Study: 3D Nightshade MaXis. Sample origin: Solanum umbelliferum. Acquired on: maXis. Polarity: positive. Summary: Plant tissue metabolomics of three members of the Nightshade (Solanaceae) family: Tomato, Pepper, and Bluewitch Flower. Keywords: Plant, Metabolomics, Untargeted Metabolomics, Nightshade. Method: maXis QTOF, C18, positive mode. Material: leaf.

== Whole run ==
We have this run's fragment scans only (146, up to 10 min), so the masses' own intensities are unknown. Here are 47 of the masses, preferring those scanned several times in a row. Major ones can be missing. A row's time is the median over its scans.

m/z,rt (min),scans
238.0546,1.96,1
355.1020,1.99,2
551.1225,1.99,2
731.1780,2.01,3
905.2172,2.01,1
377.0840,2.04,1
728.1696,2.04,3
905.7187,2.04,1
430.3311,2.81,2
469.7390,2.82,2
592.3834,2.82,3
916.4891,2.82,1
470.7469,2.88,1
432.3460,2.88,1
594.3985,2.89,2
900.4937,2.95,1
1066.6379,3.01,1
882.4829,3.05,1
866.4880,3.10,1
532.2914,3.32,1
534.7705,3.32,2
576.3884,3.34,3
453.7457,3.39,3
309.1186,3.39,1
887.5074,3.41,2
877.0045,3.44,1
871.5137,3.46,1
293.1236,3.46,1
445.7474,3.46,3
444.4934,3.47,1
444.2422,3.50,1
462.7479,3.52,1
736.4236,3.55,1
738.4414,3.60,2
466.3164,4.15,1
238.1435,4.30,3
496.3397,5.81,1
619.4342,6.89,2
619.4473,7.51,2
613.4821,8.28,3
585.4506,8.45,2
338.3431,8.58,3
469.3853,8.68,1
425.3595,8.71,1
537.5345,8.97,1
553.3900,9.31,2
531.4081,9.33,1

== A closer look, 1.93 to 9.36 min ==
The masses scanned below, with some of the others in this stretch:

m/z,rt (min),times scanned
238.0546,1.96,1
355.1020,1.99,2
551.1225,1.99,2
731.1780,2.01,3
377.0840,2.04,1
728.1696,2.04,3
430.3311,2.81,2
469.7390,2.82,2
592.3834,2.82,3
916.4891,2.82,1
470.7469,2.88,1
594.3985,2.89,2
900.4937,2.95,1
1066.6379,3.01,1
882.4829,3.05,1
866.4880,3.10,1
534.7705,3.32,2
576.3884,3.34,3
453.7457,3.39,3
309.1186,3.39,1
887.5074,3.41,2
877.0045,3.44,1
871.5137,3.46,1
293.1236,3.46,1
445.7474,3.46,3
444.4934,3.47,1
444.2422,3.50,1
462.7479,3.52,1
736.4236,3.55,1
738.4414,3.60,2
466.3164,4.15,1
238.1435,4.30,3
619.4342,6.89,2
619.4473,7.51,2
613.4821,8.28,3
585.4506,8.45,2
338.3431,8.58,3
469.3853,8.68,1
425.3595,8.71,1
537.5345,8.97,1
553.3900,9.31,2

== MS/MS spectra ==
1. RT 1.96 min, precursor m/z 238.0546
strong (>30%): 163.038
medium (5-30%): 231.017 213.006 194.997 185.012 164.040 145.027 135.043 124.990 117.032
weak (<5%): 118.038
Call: Probably not a sample metabolite as such: calcium adduct ion, CaC7H18O4S+. Confidence 0.79.

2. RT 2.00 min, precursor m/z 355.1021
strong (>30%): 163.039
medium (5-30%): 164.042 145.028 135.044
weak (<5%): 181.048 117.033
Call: Neutral formula C16H18O9 ([M+H]+); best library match Chlorogenic Acid, SMILES O=C(C=Cc1ccc(O)c(O)c1)OC1CC(O)(C(=O)O)CC(O)C1O. The spectrum does not separate it from Cryptochlorogenic acid (O=C(C=Cc1ccc(O)c(O)c1)OC1C(O)CC(O)(C(=O)O)CC1O).
Peak assignments: 163.039: C9H7O3+; 145.028: C9H5O2+; 135.044: C8H7O2+; 117.033: C8H5O+

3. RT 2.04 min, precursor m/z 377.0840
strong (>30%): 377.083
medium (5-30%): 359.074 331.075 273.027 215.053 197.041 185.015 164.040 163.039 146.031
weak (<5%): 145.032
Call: Appears at about the same time as scan 2, and the two masses fit one molecule, C16H18O9, as [M+H]+ there and [M+Na]+ here. Tentatively Chlorogenic Acid, O=C(C=Cc1ccc(O)c(O)c1)OC1CC(O)(C(=O)O)CC(O)C1O (C16H18O9, [M+Na]+). Confidence 0.54.
Candidates for C16H18O9 [M+Na]+, with the chance of each: Chlorogenic Acid, O=C(C=Cc1ccc(O)c(O)c1)OC1CC(O)(C(=O)O)CC(O)C1O (54%); Cryptochlorogenic acid, O=C(C=Cc1ccc(O)c(O)c1)OC1C(O)CC(O)(C(=O)O)CC1O (13%); 1-Caffeoylquinic acid, O=C(C=Cc1ccc(O)c(O)c1)OC1(C(=O)O)CC(O)C(O)C(O)C1 (5%); something else (28%)
Peak assignments: 377.083: precursor; 359.074: C16H16NaO8+ loss of H2O; 197.041: C7H10NaO5+; 163.039: C9H7O3+

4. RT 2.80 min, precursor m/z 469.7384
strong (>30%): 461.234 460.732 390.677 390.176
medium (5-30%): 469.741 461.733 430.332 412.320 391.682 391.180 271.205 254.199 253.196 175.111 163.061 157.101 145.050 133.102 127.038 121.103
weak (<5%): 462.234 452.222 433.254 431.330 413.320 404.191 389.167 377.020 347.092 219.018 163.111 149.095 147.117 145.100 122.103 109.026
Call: Small ions: 157.101 C12H13+, 133.102 C10H13+.

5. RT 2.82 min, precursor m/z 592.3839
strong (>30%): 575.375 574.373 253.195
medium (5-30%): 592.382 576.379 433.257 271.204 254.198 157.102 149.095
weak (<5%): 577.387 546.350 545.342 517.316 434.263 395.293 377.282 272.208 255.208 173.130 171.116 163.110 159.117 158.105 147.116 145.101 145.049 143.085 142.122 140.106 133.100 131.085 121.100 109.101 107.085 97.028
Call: Ion C33H54NO8+, likely [M+H]+ of C33H53NO8; structure open. Confidence 0.74.
Peak assignments: 592.382: precursor; 574.373: C33H52NO7+ loss of H2O; 545.342: C32H49O7+ loss of CH5NO; 433.257: C25H37O6+; 271.204: C19H27O+; 253.195: C19H25+; 159.117: C12H15+; 157.102: C12H13+; 149.095: C10H13O+; 131.085: C10H11+; 121.100: C9H13+

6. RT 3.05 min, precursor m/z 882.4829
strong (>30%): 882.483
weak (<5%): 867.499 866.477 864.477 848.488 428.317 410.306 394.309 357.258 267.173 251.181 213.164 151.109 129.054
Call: Ion formula probably C45H72NO16+. Confidence 0.66.
Peak assignments: 882.483: precursor; 864.477: C45H70NO15+ loss of H2O; 428.317: C27H42NO3+; 410.306: C27H40NO2+; 394.309: C27H40NO+; 357.258: C27H33+; 267.173: C19H23O+; 251.181: C19H23+; 213.164: C16H21+; 129.054: C6H9O3+

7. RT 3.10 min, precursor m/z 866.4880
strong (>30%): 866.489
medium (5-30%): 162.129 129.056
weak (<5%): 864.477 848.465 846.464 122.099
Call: Ion formula probably C45H72NO15+.

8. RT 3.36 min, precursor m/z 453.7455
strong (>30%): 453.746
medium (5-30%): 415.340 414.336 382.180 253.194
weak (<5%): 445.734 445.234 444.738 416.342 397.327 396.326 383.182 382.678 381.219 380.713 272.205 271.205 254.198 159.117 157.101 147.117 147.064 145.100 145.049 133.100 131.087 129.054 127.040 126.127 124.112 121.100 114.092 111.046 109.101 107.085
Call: Small ions: 157.101 C12H13+, 147.117 C11H15+, 109.101 C8H13+.

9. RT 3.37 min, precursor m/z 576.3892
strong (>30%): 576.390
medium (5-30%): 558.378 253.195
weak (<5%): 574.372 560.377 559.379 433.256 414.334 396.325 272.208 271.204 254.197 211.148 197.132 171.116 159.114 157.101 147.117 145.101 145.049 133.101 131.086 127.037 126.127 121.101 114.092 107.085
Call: Tentatively 3beta-{O-glucopyranosyloxy}-22alphaN-spirosol-5-ene, CC1CCC2(NC1)OC1CC3C4CC=C5CC(OC6OC(CO)C(O)C(O)C6O)CCC5(C)C4CCC3(C)C1C2C or a related isomer (C33H53NO7, [M+H]+). Confidence 0.56.
Peak assignments: 576.390: precursor; 558.378: C33H52NO6+ loss of H2O; 433.256: C25H37O6+; 396.325: C27H42NO+; 271.204: C19H27O+; 253.195: C19H25+; 211.148: C16H19+; 197.132: C15H17+; 171.116: C13H15+; 157.101: C12H13+; 147.117: C11H15+; 145.101: C11H13+; 145.049: C6H9O4+; 133.101: C10H13+; 131.086: C10H11+; 126.127: C8H16N+; 121.101: C9H13+; 114.092: C6H12NO+; 107.085: C8H11+

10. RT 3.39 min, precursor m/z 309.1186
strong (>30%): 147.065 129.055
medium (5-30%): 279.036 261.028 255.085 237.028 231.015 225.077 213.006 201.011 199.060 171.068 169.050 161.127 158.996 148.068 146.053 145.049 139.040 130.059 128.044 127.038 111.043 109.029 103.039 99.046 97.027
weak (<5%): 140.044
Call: Ion formula probably C12H21O9+. Confidence 0.71.
Candidates for C12H22O10 [M+H-H2O]+, with the chance of each: Neohesperidose, CC1OC(OC2C(O)OC(CO)C(O)C2O)C(O)C(O)C1O (20%); something else (80%)
Peak assignments: 255.085: C12H15O6+ loss of 3 H2O; 225.077: C11H13O5+; 199.060: C9H11O5+; 169.050: C8H9O4+; 147.065: C6H11O4+; 145.049: C6H9O4+; 139.040: C7H7O3+; 129.055: C6H9O3+; 127.038: C6H7O3+; 111.043: C6H7O2+; 109.029: C6H5O2+; 103.039: C4H7O3+; 97.027: C5H5O2+

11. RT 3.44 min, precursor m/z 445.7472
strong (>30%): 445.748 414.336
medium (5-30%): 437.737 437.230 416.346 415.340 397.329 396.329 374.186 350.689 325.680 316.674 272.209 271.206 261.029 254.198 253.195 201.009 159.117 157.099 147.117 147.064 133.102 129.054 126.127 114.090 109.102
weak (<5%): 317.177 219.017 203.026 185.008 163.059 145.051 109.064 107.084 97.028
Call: Small ions: 159.117 C12H15+, 147.117 C11H15+, 133.102 C10H13+, 126.127 C8H16N+, 109.102 C8H13+.

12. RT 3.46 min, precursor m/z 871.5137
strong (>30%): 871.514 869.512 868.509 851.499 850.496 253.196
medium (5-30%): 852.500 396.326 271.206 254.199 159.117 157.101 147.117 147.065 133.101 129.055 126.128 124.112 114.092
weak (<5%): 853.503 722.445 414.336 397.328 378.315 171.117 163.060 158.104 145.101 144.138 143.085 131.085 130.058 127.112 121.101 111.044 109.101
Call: Small ions: 159.117 C12H15+, 157.101 C12H13+, 147.117 C11H15+, 133.101 C10H13+, 126.128 C8H16N+, 124.112 C8H14N+.

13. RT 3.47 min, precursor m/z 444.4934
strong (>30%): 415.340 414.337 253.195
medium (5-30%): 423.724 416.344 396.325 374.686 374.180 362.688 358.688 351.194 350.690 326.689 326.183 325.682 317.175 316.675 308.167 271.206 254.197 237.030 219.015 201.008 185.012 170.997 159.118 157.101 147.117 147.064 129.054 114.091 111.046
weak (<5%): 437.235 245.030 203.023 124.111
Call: Small ions: 159.118 C12H15+, 157.101 C12H13+, 147.117 C11H15+.

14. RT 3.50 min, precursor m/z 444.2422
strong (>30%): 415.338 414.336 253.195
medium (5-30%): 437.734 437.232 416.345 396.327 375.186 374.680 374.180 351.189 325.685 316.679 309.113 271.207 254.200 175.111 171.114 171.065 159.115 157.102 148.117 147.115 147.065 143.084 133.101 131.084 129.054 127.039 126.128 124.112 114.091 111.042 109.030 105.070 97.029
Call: Small ions: 157.102 C12H13+, 126.128 C8H16N+, 124.112 C8H14N+, 109.030 C6H5O2+, 105.070 C8H9+.

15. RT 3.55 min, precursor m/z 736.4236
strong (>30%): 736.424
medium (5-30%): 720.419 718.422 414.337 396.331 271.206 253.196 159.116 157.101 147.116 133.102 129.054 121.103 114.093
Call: Ion C39H62NO12+, likely [M+H]+ of C39H61NO12; structure open. Confidence 0.89.
Peak assignments: 736.424: precursor; 414.337: C27H44NO2+; 271.206: C19H27O+; 253.196: C19H25+; 159.116: C12H15+; 157.101: C12H13+; 147.116: C11H15+; 133.102: C10H13+; 129.054: C6H9O3+

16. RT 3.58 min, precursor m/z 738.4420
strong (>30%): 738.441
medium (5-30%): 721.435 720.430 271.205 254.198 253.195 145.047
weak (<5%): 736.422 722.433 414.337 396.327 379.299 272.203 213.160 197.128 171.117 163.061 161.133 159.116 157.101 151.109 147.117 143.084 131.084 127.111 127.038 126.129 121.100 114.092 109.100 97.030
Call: Tentatively CC1CCC2(NC1)OC1CC3C4CC=C5CC(OC6OC(CO)C(O)C(OC7OC(CO)C(O)C(O)C7O)C6O)CCC5(C)C4CCC3(C)C1C2C or a related isomer (C39H63NO12, [M+H]+). Confidence 0.52.
Candidates for C39H63NO12 [M+H]+, with the chance of each: CC1CCC2(NC1)OC1CC3C4CC=C5CC(OC6OC(CO)C(O)C(OC7OC(CO)C(O)C(O)C7O)C6O)CCC5(C)C4CCC3(C)C1C2C (21%); CC1CCC2(NC1)OC1CC3C4CC=C5CC(OC6OC(CO)C(OC7OC(CO)C(O)C(O)C7O)C(O)C6O)CCC5(C)C4CCC3(C)C1C2C (in silico) (7%); something else (72%)
Peak assignments: 738.441: precursor; 720.430: C39H62NO11+ loss of H2O; 414.337: C27H44NO2+; 396.327: C27H42NO+; 379.299: C27H39O+; 272.203: C18H26NO+; 271.205: C19H27O+; 253.195: C19H25+; 171.117: C13H15+; 163.061: C6H11O5+; 161.133: C12H17+; 159.116: C12H15+; 157.101: C12H13+; 147.117: C11H15+; 131.084: C10H11+; 127.111: C8H15O+; 127.038: C6H7O3+; 121.100: C9H13+; 114.092: C6H12NO+; 109.100: C8H13+

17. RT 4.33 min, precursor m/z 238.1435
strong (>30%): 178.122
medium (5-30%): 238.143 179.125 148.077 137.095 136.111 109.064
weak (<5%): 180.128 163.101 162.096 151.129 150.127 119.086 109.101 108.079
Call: Ion C13H20NO3+, likely [M+H]+ of C13H19NO3; structure open. Confidence 0.86.
Peak assignments: 238.143: precursor; 178.122: C11H16NO+ loss of C2H4O2; 150.127: C10H16N+ loss of C3H4O3; 137.095: C9H13O+; 136.111: C9H14N+; 119.086: C9H11+; 109.064: C7H9O+

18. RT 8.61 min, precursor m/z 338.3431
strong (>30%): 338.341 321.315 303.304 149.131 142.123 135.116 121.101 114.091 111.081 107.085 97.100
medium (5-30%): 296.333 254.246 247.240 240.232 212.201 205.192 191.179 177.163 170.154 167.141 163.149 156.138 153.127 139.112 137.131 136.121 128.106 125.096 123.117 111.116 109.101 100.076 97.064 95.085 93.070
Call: Likely the lipid FA 22:1 amide (C22H43NO, [M+H]+). Confidence 0.71.
Peak assignments: 338.341: precursor; 321.315: C22H41O+ loss of NH3; 303.304: C22H39+ loss of H2O + NH3; 296.333: C20H42N+ loss of C2H2O; 254.246: C16H32NO+ loss of C6H12; 240.232: C15H30NO+ loss of C7H14; 212.201: C13H26NO+; 177.163: C13H21+; 170.154: C10H20NO+; 163.149: C12H19+; 156.138: C9H18NO+; 153.127: C10H17O+; 142.123: C8H16NO+; 139.112: C9H15O+; 137.131: C10H17+; 135.116: C10H15+; 128.106: C7H14NO+; 125.096: C8H13O+; 123.117: C9H15+; 121.101: C9H13+; 114.091: C6H12NO+; 111.116: C8H15+; 111.081: C7H11O+; 109.101: C8H13+; 107.085: C8H11+; 100.076: C5H10NO+; 97.100: C7H13+; 97.064: C6H9O+; 95.085: C7H11+; 93.070: C7H9+

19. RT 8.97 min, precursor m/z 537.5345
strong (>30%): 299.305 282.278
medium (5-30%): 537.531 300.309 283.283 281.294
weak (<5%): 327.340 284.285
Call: Tentatively N-[2-(hexadecanoylamino)ethyl]hexadecanamide, CCCCCCCCCCCCCCCC(=O)NCCNC(=O)CCCCCCCCCCCCCCC or a related isomer (C34H68N2O2, [M+H]+). Confidence 0.68.
Peak assignments: 537.531: precursor; 299.305: C18H39N2O+; 282.278: C18H36NO+; 281.294: C18H37N2+

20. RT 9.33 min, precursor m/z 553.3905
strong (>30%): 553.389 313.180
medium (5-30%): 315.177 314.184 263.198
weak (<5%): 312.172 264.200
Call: Ion C30H58NaO5S+, likely [M+Na]+ of C30H58O5S; structure open. Confidence 0.71.
Candidates for C30H58O5S [M+Na]+, with the chance of each: Didodecyl 3,3'-sulphinylbispropionate, CCCCCCCCCCCCOC(=O)CC[S+]([O-])CCC(=O)OCCCCCCCCCCCC (37%); something else (63%)

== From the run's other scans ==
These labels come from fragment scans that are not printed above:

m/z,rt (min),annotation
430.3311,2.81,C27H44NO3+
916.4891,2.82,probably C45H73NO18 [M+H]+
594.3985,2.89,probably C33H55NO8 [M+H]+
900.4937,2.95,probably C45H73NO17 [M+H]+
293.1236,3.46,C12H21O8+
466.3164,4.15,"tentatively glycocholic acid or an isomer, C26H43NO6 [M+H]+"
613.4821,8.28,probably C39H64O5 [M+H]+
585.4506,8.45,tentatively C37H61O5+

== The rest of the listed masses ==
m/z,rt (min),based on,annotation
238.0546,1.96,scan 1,probably a calcium adduct ion
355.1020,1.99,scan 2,"putatively Chlorogenic Acid or an isomer, C16H18O9 [M+H]+"
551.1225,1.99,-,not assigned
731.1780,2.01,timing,probably [2M+Na]+ of the molecule that gives 355.1020 (putatively Chlorogenic Acid or an isomer)
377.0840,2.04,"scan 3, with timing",probably [M+Na]+ of the molecule that gives 355.1020 (putatively Chlorogenic Acid or an isomer)
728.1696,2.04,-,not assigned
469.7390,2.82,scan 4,not assigned
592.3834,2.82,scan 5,probably C33H53NO8 [M+H]+
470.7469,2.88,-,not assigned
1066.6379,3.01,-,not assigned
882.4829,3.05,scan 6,tentatively C45H72NO16+
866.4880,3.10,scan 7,tentatively C45H72NO15+
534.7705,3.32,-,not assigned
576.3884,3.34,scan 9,"tentatively 3beta-{O-glucopyranosyloxy}-22alphaN-spirosol-5-ene or an isomer, C33H53NO7 [M+H]+"
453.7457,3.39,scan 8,not assigned
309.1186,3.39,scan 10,tentatively C12H21O9+
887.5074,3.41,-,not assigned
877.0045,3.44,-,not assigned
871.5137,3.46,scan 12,not assigned
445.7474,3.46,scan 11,not assigned
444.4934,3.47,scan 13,not assigned
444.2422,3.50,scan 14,not assigned
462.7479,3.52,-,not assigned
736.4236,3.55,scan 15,probably C39H61NO12 [M+H]+
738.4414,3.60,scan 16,"tentatively CC1CCC2(NC1)OC1CC3C4CC=C5CC(OC6OC(CO)C(O)C(OC7OC(CO)C(O)C(O)C7O)C6O)CCC5(C)C4CCC3(C)C1C2C or an isomer, C39H63NO12 [M+H]+"
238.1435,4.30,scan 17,probably C13H19NO3 [M+H]+
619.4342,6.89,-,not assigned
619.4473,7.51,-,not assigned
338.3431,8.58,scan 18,"likely FA 22:1 amide, C22H43NO [M+H]+, usually a lab contaminant"
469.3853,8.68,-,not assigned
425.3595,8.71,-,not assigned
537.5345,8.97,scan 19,"tentatively N-[2-(hexadecanoylamino)ethyl]hexadecanamide or an isomer, C34H68N2O2 [M+H]+, usually a lab contaminant"
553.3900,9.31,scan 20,probably C30H58O5S [M+Na]+

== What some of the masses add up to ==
- At 1.99 min, 3 masses probably come from one molecule, putatively Chlorogenic Acid or an isomer (C16H18O9): 355.1020 [M+H]+, 377.0840 [M+Na]+ and 731.1780 [2M+Na]+.